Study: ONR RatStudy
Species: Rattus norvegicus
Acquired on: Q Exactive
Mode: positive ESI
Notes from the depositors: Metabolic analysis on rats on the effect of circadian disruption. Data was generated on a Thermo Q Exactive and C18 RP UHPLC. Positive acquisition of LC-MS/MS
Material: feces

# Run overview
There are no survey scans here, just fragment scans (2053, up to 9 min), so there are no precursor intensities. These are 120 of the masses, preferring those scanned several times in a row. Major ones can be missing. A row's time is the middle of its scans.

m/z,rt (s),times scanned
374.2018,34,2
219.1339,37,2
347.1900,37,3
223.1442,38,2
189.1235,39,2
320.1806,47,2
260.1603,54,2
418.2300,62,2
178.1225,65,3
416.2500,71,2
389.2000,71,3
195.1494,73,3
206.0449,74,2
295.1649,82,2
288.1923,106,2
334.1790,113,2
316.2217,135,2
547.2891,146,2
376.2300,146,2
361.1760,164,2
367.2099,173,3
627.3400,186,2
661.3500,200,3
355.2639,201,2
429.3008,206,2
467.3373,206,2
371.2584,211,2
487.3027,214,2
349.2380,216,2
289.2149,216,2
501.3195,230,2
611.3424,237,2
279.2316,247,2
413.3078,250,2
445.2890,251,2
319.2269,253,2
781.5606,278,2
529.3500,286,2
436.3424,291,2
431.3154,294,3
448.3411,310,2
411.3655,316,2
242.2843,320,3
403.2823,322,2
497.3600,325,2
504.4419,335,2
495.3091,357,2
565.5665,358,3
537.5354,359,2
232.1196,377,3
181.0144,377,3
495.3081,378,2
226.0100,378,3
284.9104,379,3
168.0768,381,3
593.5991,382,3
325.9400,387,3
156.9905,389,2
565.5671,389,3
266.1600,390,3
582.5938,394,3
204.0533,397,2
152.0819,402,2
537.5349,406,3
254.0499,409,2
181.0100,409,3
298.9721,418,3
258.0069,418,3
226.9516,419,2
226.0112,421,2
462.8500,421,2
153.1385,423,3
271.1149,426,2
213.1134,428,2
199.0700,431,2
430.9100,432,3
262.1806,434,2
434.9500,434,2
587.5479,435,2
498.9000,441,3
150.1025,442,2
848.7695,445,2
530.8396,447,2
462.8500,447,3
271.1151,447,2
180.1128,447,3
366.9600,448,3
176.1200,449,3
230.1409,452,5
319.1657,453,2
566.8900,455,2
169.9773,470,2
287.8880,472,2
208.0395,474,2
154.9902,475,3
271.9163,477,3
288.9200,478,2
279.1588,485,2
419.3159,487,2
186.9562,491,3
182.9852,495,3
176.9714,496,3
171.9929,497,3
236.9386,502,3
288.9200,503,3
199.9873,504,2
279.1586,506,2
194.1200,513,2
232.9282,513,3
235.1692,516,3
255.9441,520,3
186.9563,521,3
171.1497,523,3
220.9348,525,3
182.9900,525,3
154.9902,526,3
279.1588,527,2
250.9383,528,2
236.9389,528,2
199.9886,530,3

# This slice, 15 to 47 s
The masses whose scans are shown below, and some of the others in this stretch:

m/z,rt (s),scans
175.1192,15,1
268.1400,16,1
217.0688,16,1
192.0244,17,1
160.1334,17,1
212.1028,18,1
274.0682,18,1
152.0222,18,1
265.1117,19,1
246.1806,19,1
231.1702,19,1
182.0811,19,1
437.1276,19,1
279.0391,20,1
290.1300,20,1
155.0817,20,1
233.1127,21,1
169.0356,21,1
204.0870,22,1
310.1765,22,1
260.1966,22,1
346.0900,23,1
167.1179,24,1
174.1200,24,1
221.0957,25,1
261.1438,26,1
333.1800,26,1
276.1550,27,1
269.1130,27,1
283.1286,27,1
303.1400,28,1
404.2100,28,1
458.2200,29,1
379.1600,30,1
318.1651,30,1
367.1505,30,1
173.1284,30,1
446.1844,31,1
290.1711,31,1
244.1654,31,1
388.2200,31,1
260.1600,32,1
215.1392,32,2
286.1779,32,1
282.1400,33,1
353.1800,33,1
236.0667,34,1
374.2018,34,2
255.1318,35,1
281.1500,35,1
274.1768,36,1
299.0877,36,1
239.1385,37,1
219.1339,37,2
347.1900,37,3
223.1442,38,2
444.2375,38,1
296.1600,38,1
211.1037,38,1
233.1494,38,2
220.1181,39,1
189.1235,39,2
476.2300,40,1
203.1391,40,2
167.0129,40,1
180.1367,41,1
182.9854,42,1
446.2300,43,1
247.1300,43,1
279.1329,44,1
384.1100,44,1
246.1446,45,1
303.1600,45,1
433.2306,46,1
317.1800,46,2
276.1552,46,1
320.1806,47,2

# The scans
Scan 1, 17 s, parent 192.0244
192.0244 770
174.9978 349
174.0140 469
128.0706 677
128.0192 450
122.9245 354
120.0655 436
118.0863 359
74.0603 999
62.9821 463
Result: Losses from the precursor: NH3 to 174.9978, H2O to 174.0140, C5H7NO3 to 62.9821. Ranked ion formulas (unconfirmed): C6H11NO2PS+ 0.09.

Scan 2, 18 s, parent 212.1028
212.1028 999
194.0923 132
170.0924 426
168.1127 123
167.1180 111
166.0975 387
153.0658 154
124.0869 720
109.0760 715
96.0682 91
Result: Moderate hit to N-Acetyl-3-methylhistidine, CC(=O)NC(Cc1cncn1C)C(=O)O; C9H13N3O3 as [M+H]+. The formula is firmer than the structure.
Annotated peaks: m/z 109.0760 C6H9N2+; m/z 124.0869 C6H10N3+ (loss of C3H4O3); m/z 153.0658 C7H9N2O2+ (loss of C2H5NO); m/z 166.0975 C8H12N3O+ (loss of CH2O2); m/z 168.1127 C8H14N3O+ (loss of CO2); m/z 170.0924 C7H12N3O2+ (loss of C2H2O); m/z 194.0923 C9H12N3O2+ (loss of H2O); m/z 212.1028 precursor

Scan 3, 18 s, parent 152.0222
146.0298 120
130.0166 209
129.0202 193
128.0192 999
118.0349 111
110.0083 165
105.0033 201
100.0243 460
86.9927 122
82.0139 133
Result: Losses from the precursor: H2S to 118.0349.

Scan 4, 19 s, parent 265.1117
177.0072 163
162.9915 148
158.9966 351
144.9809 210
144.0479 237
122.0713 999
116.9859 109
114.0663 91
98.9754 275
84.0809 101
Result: Ion formula C12H17N4OS+; adduct and structure open. Estimated probability 1.00.
Annotated peaks: m/z 84.0809 C5H10N+; m/z 114.0663 C4H8N3O+; m/z 122.0713 C6H8N3+; m/z 144.0479 C6H10NOS+

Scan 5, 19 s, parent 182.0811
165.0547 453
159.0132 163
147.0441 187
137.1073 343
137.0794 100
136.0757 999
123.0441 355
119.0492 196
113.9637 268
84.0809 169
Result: C9H11NO3, seen as [M+H]+; assigned to Tyrosine, NC(Cc1ccc(O)cc1)C(=O)O. Estimated probability 0.90. Class: Carboxylic acids and derivatives.
Ranked candidates for C9H11NO3 [M+H]+: Tyrosine, NC(Cc1ccc(O)cc1)C(=O)O (0.90); not listed (0.10)
Annotated peaks: m/z 84.0809 C5H10N+ (loss of C4H2O3); m/z 119.0492 C8H7O+ (loss of CH5NO2); m/z 123.0441 C7H7O2+ (loss of C2H5NO); m/z 136.0757 C8H10NO+ tyrosine immonium; m/z 147.0441 C9H7O2+ (loss of H2O + NH3); m/z 165.0547 C9H9O3+ (loss of NH3)

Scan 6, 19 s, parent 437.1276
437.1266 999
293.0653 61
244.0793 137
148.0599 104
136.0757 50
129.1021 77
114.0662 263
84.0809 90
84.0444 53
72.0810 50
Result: Fragments with one fitting formula: 84.0809 C5H10N+, 84.0444 C4H6NO+, 72.0810 C4H10N+. Possible markers: 84.0809 (lysine or pipecolate immonium), 84.0444 (glutamate or glutamine fragment). Ranked ion formulas (unconfirmed): C22H21N4O4S+ 0.21.

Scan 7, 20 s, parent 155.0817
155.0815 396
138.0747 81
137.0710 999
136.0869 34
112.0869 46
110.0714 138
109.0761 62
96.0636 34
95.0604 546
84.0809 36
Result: Ion C7H11N2O2+, likely [M+H]+ of C7H10N2O2; structure open. Estimated probability 0.97.
Ranked candidates for C7H10N2O2 [M+H]+: 3-(1-methylimidazol-4-yl)propanoic acid, Cn1cnc(CCC(=O)O)c1 (0.10); not listed (0.90)
Annotated peaks: m/z 95.0604 C5H7N2+ (loss of C2H4O2); m/z 109.0761 C6H9N2+ (loss of CH2O2); m/z 137.0710 C7H9N2O+ (loss of H2O); m/z 155.0815 precursor

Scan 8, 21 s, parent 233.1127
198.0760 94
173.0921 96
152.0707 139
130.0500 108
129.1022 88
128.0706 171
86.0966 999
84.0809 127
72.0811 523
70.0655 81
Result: Ion C9H17N2O5+, likely [M+H]+ of C9H16N2O5; structure open. Estimated probability 0.95. Class: Carboxylic acids and derivatives.
Annotated peaks: m/z 70.0655 C4H8N+; m/z 72.0811 C4H10N+; m/z 84.0809 C5H10N+; m/z 86.0966 C5H12N+; m/z 128.0706 C6H10NO2+; m/z 129.1022 C6H13N2O+; m/z 130.0500 C5H8NO3+; m/z 152.0707 C8H10NO2+; m/z 173.0921 C7H13N2O3+ (loss of C2H4O2); m/z 198.0760 C9H12NO4+ (loss of H2O + NH3)

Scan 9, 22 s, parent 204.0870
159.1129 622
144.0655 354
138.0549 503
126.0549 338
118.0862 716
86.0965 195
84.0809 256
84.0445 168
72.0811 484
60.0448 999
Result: Ion formula C8H14NO5+; adduct and structure open. May be an in-source fragment. Estimated probability 1.00.
Annotated peaks: m/z 60.0448 C2H6NO+; m/z 72.0811 C4H10N+; m/z 84.0445 C4H6NO+; m/z 84.0809 C5H10N+; m/z 86.0965 C5H12N+; m/z 118.0862 C5H12NO2+ (loss of C3H2O3); m/z 126.0549 C6H8NO2+ (loss of C2H6O3); m/z 138.0549 C7H8NO2+; m/z 144.0655 C6H10NO3+ (loss of C2H4O2)

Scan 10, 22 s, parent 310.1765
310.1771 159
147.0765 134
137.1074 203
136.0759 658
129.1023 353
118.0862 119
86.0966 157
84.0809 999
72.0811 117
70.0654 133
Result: [M+H]+ of C15H23N3O4; a weak lead is H-Lys-Tyr-OH, NCCCCC(N)C(=O)NC(Cc1ccc(O)cc1)C(=O)O or something close to it. Estimated probability 0.52. Class: Carboxylic acids and derivatives.
Ranked candidates for C15H23N3O4 [M+H]+: H-Lys-Tyr-OH, NCCCCC(N)C(=O)NC(Cc1ccc(O)cc1)C(=O)O (0.39); tyrosyllysine, NCCCCC(NC(=O)C(N)Cc1ccc(O)cc1)C(=O)O (0.16); not listed (0.45)
Annotated peaks: m/z 70.0654 C4H8N+; m/z 72.0811 C4H10N+; m/z 84.0809 C5H10N+; m/z 86.0966 C5H12N+; m/z 118.0862 C5H12NO2+; m/z 129.1023 C6H13N2O+; m/z 136.0759 C8H10NO+; m/z 137.1074 C8H13N2+; m/z 147.0765 C5H11N2O3+; m/z 310.1771 precursor

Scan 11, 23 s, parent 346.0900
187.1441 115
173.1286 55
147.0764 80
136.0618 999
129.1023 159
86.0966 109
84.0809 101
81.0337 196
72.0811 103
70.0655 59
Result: [M+H]+ of C11H16N5O6P; a weak lead is COP(=O)(O)OCC1OC(n2cnc3c(N)ncnc32)CC1O or something close to it. Estimated probability 0.51. Class: Purine nucleotides.
Ranked candidates for C11H16N5O6P [M+H]+: COP(=O)(O)OCC1OC(n2cnc3c(N)ncnc32)CC1O (0.13); COC1CC(n2cnc3c(N)ncnc32)OC1COP(=O)(O)O (0.13); not listed (0.74)
Annotated peaks: m/z 70.0655 C4H8N+; m/z 72.0811 C4H10N+; m/z 81.0337 C5H5O+; m/z 84.0809 C5H10N+; m/z 86.0966 C5H12N+; m/z 129.1023 C6H13N2O+; m/z 136.0618 C5H6N5+; m/z 147.0764 C5H11N2O3+; m/z 173.1286 C8H17N2O2+

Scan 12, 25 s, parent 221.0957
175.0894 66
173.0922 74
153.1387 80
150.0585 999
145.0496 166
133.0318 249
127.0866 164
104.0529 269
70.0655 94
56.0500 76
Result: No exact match. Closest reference: Glycyl-dl-methionine, CSCCC(NC(=O)CN)C(=O)O ([M+H]+ 207.0798), shifted by +14.0157 (+CH2). 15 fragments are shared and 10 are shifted. Likely C8H16N2O3S, observed as [M+H]+. Reads as one more CH2 (methylated form or homolog). The link is tentative.
Annotated peaks: m/z 56.0500 C3H6N+; m/z 70.0655 C4H8N+; m/z 104.0529 C4H10NS+; m/z 127.0866 C6H11N2O+ (loss of C2H6O2S); m/z 133.0318 C5H9O2S+ (loss of C3H8N2O); m/z 150.0585 C5H12NO2S+ (loss of C3H5NO); m/z 173.0922 C7H13N2O3+ (loss of CH4S); m/z 175.0894 C7H15N2OS+ (loss of CH2O2)

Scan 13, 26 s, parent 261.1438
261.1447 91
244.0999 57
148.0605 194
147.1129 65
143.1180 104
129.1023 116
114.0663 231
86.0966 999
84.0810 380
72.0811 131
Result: Level 3: C11H20N2O5 | [M+H]+ | Leu-Glu or isomer | CC(C)CC(N)C(=O)NC(CCC(=O)O)C(=O)O.
Annotated peaks: m/z 72.0811 C4H10N+; m/z 84.0810 C5H10N+; m/z 86.0966 C5H12N+; m/z 129.1023 C6H13N2O+; m/z 143.1180 C7H15N2O+; m/z 147.1129 C6H15N2O2+; m/z 148.0605 C5H10NO4+; m/z 261.1447 precursor

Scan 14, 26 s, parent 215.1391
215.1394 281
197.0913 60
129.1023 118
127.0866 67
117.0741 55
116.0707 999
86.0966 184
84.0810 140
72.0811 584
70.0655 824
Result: Ion formula C10H19N2O3+; adduct and structure open. Estimated probability 1.00.
Annotated peaks: m/z 70.0655 C4H8N+; m/z 72.0811 C4H10N+; m/z 84.0810 C5H10N+; m/z 86.0966 C5H12N+; m/z 116.0707 C5H10NO2+ (loss of C5H9NO); m/z 127.0866 C6H11N2O+ (loss of C4H8O2); m/z 129.1023 C6H13N2O+ (loss of C4H6O2); m/z 215.1394 precursor

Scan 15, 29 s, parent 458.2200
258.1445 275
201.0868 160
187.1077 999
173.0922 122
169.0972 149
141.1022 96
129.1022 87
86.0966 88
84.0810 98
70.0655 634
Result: Fragments with one fitting formula: 173.0922 C7H13N2O3+, 86.0966 C5H12N+, 84.0810 C5H10N+, 70.0655 C4H8N+. Possible markers: 70.0655 (proline immonium).

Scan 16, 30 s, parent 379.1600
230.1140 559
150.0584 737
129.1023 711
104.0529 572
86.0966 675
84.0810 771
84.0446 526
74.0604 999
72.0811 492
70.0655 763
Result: Fragments with one fitting formula: 86.0966 C5H12N+, 84.0810 C5H10N+, 84.0446 C4H6NO+, 74.0604 C3H8NO+, 72.0811 C4H10N+, 70.0655 C4H8N+. Possible markers: 86.0966 (leucine or isoleucine immonium), 84.0810 (lysine or pipecolate immonium), 84.0446 (glutamate or glutamine fragment). Ranked ion formulas (unconfirmed): C17H23N4O6+ 0.09.

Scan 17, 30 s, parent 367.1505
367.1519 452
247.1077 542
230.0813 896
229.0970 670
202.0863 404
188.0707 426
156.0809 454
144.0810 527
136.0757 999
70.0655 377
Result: Ranked ion formulas (unconfirmed): C17H23N2O7+ 0.65. If C17H23N2O7+: fragment formulas: 247.1077 C13H15N2O3+, 230.0813 C13H12NO3+, 229.0970 C13H13N2O2+, 202.0863 C12H12NO2+, 188.0707 C11H10NO2+, 156.0809 C11H10N+, 144.0810 C10H10N+, 136.0757 C8H10NO+, 70.0655 C4H8N+.

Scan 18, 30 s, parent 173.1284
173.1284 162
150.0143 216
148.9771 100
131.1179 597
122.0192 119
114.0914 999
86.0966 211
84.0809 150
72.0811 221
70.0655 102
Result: Ion formula C8H17N2O2+; adduct and structure open. May be an in-source fragment. Estimated probability 1.00.
Annotated peaks: m/z 70.0655 C4H8N+; m/z 72.0811 C4H10N+; m/z 84.0809 C5H10N+ (loss of C3H7NO2); m/z 86.0966 C5H12N+ (loss of C3H5NO2); m/z 114.0914 C6H12NO+ (loss of C2H5NO); m/z 131.1179 C6H15N2O+ (loss of C2H2O); m/z 173.1284 precursor

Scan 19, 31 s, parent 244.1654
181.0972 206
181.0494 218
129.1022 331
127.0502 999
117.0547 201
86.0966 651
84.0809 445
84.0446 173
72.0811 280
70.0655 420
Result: Ion C11H22N3O3+, likely [M+H]+ of C11H21N3O3; structure open. Estimated probability 0.94. Class: Carboxylic acids and derivatives.
Annotated peaks: m/z 70.0655 C4H8N+; m/z 72.0811 C4H10N+; m/z 84.0446 C4H6NO+; m/z 84.0809 C5H10N+; m/z 86.0966 C5H12N+; m/z 117.0547 C5H9O3+; m/z 127.0502 C5H7N2O2+; m/z 129.1022 C6H13N2O+; m/z 181.0972 C9H13N2O2+

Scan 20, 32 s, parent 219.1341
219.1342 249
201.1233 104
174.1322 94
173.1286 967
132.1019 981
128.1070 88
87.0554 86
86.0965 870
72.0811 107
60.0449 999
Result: Level 2: Serylleucine | C9H18N2O4 | [M+H]+ | CC(C)CC(NC(=O)C(N)CO)C(=O)O Alternative with the same formula: Ser-Ile (CCC(C)C(NC(=O)C(N)CO)C(=O)O).
Annotated peaks: m/z 60.0449 C2H6NO+; m/z 72.0811 C4H10N+; m/z 86.0965 C5H12N+; m/z 87.0554 C3H7N2O+; m/z 128.1070 C7H14NO+ (loss of C2H5NO3); m/z 132.1019 C6H14NO2+ (loss of C3H5NO2); m/z 173.1286 C8H17N2O2+ (loss of CH2O2); m/z 201.1233 C9H17N2O3+ (loss of H2O); m/z 219.1342 precursor

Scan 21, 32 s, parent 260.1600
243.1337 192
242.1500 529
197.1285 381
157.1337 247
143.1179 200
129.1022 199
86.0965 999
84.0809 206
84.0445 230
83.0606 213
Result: Ion C11H22N3O4+, likely [M+H]+ of C11H21N3O4; structure open. Estimated probability 0.98.
Annotated peaks: m/z 83.0606 C4H7N2+; m/z 84.0445 C4H6NO+; m/z 84.0809 C5H10N+; m/z 86.0965 C5H12N+; m/z 129.1022 C6H13N2O+; m/z 143.1179 C7H15N2O+; m/z 157.1337 C8H17N2O+; m/z 197.1285 C10H17N2O2+ (loss of CH5NO2); m/z 242.1500 C11H20N3O3+ (loss of H2O); m/z 243.1337 C11H19N2O4+ (loss of NH3)

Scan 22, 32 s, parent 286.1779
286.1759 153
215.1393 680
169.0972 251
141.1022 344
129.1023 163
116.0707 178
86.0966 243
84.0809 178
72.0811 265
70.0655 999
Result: Ion C13H24N3O4+, likely [M+H]+ of C13H23N3O4; structure open. Estimated probability 0.97.
Annotated peaks: m/z 70.0655 C4H8N+; m/z 72.0811 C4H10N+; m/z 84.0809 C5H10N+; m/z 86.0966 C5H12N+; m/z 116.0707 C5H10NO2+; m/z 129.1023 C6H13N2O+; m/z 141.1022 C7H13N2O+; m/z 169.0972 C8H13N2O2+; m/z 215.1393 C10H19N2O3+ (loss of C3H5NO); m/z 286.1759 precursor

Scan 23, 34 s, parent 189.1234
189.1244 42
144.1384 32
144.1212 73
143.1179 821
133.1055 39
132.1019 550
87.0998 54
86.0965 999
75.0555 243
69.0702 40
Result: Ion C8H17N2O3+, likely [M+H]+ of C8H16N2O3; structure open. Estimated probability 0.96. Class: Carboxylic acids and derivatives.
Ranked candidates for C8H16N2O3 [M+H]+: Gly-Ile, CCC(C)C(NC(=O)CN)C(=O)O (0.15); Gly-Leu, CC(C)CC(NC(=O)CN)C(=O)O (0.12); not listed (0.73)
Annotated peaks: m/z 75.0555 C2H7N2O+; m/z 86.0965 C5H12N+; m/z 132.1019 C6H14NO2+ (loss of C2H3NO); m/z 143.1179 C7H15N2O+ (loss of CH2O2); m/z 189.1244 precursor

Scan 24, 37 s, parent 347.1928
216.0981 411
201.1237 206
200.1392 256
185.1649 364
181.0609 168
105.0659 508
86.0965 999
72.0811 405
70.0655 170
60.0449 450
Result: Ion C14H27N4O6+, likely [M+H]+ of C14H26N4O6; structure open. Estimated probability 0.96.
Annotated peaks: m/z 60.0449 C2H6NO+; m/z 70.0655 C4H8N+; m/z 72.0811 C4H10N+; m/z 86.0965 C5H12N+; m/z 105.0659 C3H9N2O2+; m/z 181.0609 C8H9N2O3+; m/z 185.1649 C10H21N2O+; m/z 200.1392 C9H18N3O2+; m/z 201.1237 C9H17N2O3+; m/z 216.0981 C8H14N3O4+

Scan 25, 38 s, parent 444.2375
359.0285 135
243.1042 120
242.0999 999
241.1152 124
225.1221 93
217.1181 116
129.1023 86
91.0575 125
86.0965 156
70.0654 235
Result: Fragments with one fitting formula: 86.0965 C5H12N+, 70.0654 C4H8N+. Possible markers: 86.0965 (leucine or isoleucine immonium), 70.0654 (proline immonium).

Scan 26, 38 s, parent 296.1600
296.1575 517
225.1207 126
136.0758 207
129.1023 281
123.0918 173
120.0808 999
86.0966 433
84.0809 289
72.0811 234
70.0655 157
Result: Fragments with one fitting formula: 123.0918 C7H11N2+, 120.0808 C8H10N+, 86.0966 C5H12N+, 84.0809 C5H10N+, 72.0811 C4H10N+, 70.0655 C4H8N+. Possible markers: 120.0808 (phenylalanine immonium), 86.0966 (leucine or isoleucine immonium), 84.0809 (lysine or pipecolate immonium). Ranked ion formulas (unconfirmed): C14H22N3O4+ 0.47.

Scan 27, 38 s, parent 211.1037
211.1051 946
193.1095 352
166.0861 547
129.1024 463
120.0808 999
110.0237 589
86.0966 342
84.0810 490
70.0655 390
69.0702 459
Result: Tentative composition C8H16N2NaO3+. Estimated probability 0.51.
Annotated peaks: m/z 69.0702 C5H9+; m/z 70.0655 C4H8N+; m/z 84.0810 C5H10N+; m/z 86.0966 C5H12N+; m/z 110.0237 C5H4NO2+; m/z 120.0808 C8H10N+; m/z 129.1024 C6H13N2O+ (loss of C2H3NaO2); m/z 211.1051 precursor

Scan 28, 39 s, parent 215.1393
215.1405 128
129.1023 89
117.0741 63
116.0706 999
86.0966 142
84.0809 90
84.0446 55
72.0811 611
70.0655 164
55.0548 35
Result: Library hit: Valylproline; C10H18N2O3; [M+H]+; CC(C)C(N)C(=O)N1CCCC1C(=O)O.
Annotated peaks: m/z 55.0548 C4H7+; m/z 70.0655 C4H8N+ pyrrolinium (proline/pyrrolidine immonium); m/z 72.0811 C4H10N+ valine immonium; m/z 84.0446 C4H6NO+; m/z 84.0809 C5H10N+; m/z 86.0966 C5H12N+; m/z 116.0706 C5H10NO2+ (*N1CCCC1C(=O)O); m/z 129.1023 C6H13N2O+ (loss of C4H6O2); m/z 215.1405 precursor

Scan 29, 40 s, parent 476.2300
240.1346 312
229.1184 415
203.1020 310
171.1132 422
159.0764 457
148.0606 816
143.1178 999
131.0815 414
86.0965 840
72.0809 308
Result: Fragments with one fitting formula: 159.0764 C6H11N2O3+, 131.0815 C5H11N2O2+, 86.0965 C5H12N+, 72.0809 C4H10N+. Possible markers: 86.0965 (leucine or isoleucine immonium).

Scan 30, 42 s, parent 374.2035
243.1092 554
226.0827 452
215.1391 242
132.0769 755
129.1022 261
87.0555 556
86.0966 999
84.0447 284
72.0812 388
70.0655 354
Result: Ion C15H28N5O6+, likely [M+H]+ of C15H27N5O6; structure open. Estimated probability 0.99. Class: Polypeptides.
Ranked candidates for C15H27N5O6 [M+H]+: Asn-Gln-Ile, CCC(C)C(NC(=O)C(CCC(N)=O)NC(=O)C(N)CC(N)=O)C(=O)O (0.09); Asn-Gln-Leu, CC(C)CC(NC(=O)C(CCC(N)=O)NC(=O)C(N)CC(N)=O)C(=O)O (0.07); not listed (0.84)
Annotated peaks: m/z 70.0655 C4H8N+; m/z 72.0812 C4H10N+; m/z 84.0447 C4H6NO+; m/z 86.0966 C5H12N+; m/z 87.0555 C3H7N2O+; m/z 129.1022 C6H13N2O+; m/z 132.0769 C4H10N3O2+; m/z 215.1391 C10H19N2O3+; m/z 226.0827 C9H12N3O4+; m/z 243.1092 C9H15N4O4+

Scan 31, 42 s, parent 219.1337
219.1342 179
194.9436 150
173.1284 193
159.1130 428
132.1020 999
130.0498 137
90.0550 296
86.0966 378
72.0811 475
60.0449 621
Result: Ion formula C9H19N2O4+; adduct and structure open. Estimated probability 1.00.
Annotated peaks: m/z 60.0449 C2H6NO+; m/z 72.0811 C4H10N+; m/z 86.0966 C5H12N+; m/z 90.0550 C3H8NO2+; m/z 130.0498 C5H8NO3+ (loss of C4H11NO); m/z 132.1020 C6H14NO2+ (loss of C3H5NO2); m/z 159.1130 C7H15N2O2+ (loss of C2H4O2); m/z 173.1284 C8H17N2O2+ (loss of CH2O2); m/z 219.1342 precursor

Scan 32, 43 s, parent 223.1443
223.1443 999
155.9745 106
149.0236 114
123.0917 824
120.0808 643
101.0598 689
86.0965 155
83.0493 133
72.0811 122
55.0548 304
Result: Ion formula C12H19N2O2+; adduct and structure open. Estimated probability 0.97.
Annotated peaks: m/z 55.0548 C4H7+; m/z 72.0811 C4H10N+; m/z 83.0493 C5H7O+; m/z 86.0965 C5H12N+; m/z 101.0598 C5H9O2+; m/z 120.0808 C8H10N+; m/z 123.0917 C7H11N2+; m/z 223.1443 precursor

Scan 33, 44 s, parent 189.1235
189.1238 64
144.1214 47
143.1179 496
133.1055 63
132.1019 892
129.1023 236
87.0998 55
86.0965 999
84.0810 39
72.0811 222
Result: Ion formula C8H17N2O3+; adduct and structure open. Estimated probability 1.00.
Annotated peaks: m/z 72.0811 C4H10N+; m/z 86.0965 C5H12N+; m/z 129.1023 C6H13N2O+ (loss of C2H4O2); m/z 132.1019 C6H14NO2+ (loss of C2H3NO); m/z 143.1179 C7H15N2O+ (loss of CH2O2); m/z 189.1238 precursor

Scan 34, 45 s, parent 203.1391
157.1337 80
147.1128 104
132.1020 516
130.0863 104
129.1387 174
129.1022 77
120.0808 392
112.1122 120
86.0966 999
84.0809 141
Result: Ion C9H19N2O3+, likely [M+H]+ of C9H18N2O3; structure open. Estimated probability 0.96. Class: Carboxylic acids and derivatives.
Ranked candidates for C9H18N2O3 [M+H]+: Ala-Ile, CCC(C)C(NC(=O)C(C)N)C(=O)O (0.13); Ala-Leu, CC(C)CC(NC(=O)C(C)N)C(=O)O (0.04); not listed (0.83)
Annotated peaks: m/z 84.0809 C5H10N+; m/z 86.0966 C5H12N+; m/z 112.1122 C7H14N+ (loss of C2H5NO3); m/z 120.0808 C8H10N+; m/z 129.1022 C6H13N2O+ (loss of C3H6O2); m/z 129.1387 C7H17N2+ (loss of C2H2O3); m/z 130.0863 C6H12NO2+ (loss of C3H7NO); m/z 132.1020 C6H14NO2+ (loss of C3H5NO); m/z 147.1128 C6H15N2O2+ (loss of C3H4O); m/z 157.1337 C8H17N2O+ (loss of CH2O2)

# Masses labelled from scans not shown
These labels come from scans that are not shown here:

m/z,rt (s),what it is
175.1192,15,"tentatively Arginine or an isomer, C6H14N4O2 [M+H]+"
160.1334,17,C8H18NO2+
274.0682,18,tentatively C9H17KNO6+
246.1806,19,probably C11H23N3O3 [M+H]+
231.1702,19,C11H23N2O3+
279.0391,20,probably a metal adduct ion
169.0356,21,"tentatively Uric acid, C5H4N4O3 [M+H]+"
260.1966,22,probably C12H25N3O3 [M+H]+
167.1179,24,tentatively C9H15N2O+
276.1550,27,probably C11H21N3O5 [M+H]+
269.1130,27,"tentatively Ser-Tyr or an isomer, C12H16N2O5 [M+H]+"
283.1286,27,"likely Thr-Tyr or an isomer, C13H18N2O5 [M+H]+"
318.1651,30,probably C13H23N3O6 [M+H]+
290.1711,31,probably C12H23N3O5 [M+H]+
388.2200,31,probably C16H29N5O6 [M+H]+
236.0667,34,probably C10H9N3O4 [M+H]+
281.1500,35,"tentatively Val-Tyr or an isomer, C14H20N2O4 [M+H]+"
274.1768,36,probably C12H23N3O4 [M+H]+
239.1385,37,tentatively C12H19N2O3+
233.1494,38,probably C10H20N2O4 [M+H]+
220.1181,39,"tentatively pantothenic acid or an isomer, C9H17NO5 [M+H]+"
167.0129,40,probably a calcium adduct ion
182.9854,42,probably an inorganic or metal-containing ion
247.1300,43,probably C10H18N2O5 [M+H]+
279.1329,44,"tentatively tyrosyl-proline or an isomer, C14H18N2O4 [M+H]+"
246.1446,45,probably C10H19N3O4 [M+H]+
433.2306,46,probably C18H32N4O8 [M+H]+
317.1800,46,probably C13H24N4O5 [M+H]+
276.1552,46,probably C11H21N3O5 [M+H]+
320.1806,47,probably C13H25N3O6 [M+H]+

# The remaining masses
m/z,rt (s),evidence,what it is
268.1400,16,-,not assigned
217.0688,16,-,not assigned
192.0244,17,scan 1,not assigned
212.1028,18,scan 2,"tentatively N-Acetyl-3-methylhistidine or an isomer, C9H13N3O3 [M+H]+"
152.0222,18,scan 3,not assigned
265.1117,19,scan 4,C12H17N4OS+
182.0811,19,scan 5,"Tyrosine, C9H11NO3 [M+H]+"
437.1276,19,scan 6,not assigned
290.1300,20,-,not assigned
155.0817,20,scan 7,probably C7H10N2O2 [M+H]+
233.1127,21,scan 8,probably C9H16N2O5 [M+H]+
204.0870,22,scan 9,C8H14NO5+
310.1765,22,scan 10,"tentatively H-Lys-Tyr-OH or an isomer, C15H23N3O4 [M+H]+"
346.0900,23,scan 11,"tentatively COP(=O)(O)OCC1OC(n2cnc3c(N)ncnc32)CC1O or an isomer, C11H16N5O6P [M+H]+"
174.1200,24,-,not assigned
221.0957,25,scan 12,probably C8H16N2O3S [M+H]+
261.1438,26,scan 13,"tentatively Leu-Glu or an isomer, C11H20N2O5 [M+H]+"
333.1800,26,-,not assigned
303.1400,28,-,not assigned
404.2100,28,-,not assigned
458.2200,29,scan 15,not assigned
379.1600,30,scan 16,not assigned
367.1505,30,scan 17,not assigned
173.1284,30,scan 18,C8H17N2O2+
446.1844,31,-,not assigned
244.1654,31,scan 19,probably C11H21N3O3 [M+H]+
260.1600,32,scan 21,probably C11H21N3O4 [M+H]+
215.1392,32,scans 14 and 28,"putatively Valylproline, C10H18N2O3 [M+H]+"
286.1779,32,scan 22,probably C13H23N3O4 [M+H]+
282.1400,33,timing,probably [M+Na]+ of the molecule that gives 260.1600 (C11H21N3O4)
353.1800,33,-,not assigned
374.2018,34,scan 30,probably C15H27N5O6 [M+H]+
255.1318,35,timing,probably [M+Na]+ of the molecule that gives 233.1494 (C10H20N2O4)
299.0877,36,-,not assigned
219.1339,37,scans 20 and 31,"putatively Serylleucine or an isomer, C9H18N2O4 [M+H]+"
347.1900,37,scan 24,probably C14H26N4O6 [M+H]+
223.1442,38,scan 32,C12H19N2O2+
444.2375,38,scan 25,not assigned
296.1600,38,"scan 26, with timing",probably [M+Na]+ of the molecule that gives 274.1768 (C12H23N3O4)
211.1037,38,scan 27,tentatively C8H16N2NaO3+
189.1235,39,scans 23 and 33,probably C8H16N2O3 [M+H]+
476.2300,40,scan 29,not assigned
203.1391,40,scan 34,probably C9H18N2O3 [M+H]+
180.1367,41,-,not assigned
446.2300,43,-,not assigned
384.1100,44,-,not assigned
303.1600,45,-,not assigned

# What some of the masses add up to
- At 32 s, 2 masses probably come from one molecule, C11H21N3O4: 260.1600 [M+H]+ and 282.1400 [M+Na]+.
- At 36 s, 2 masses probably come from one molecule, C12H23N3O4: 274.1768 [M+H]+ and 296.1600 [M+Na]+.
- At 38 s, 2 masses probably come from one molecule, C10H20N2O4: 233.1494 [M+H]+ and 255.1318 [M+Na]+.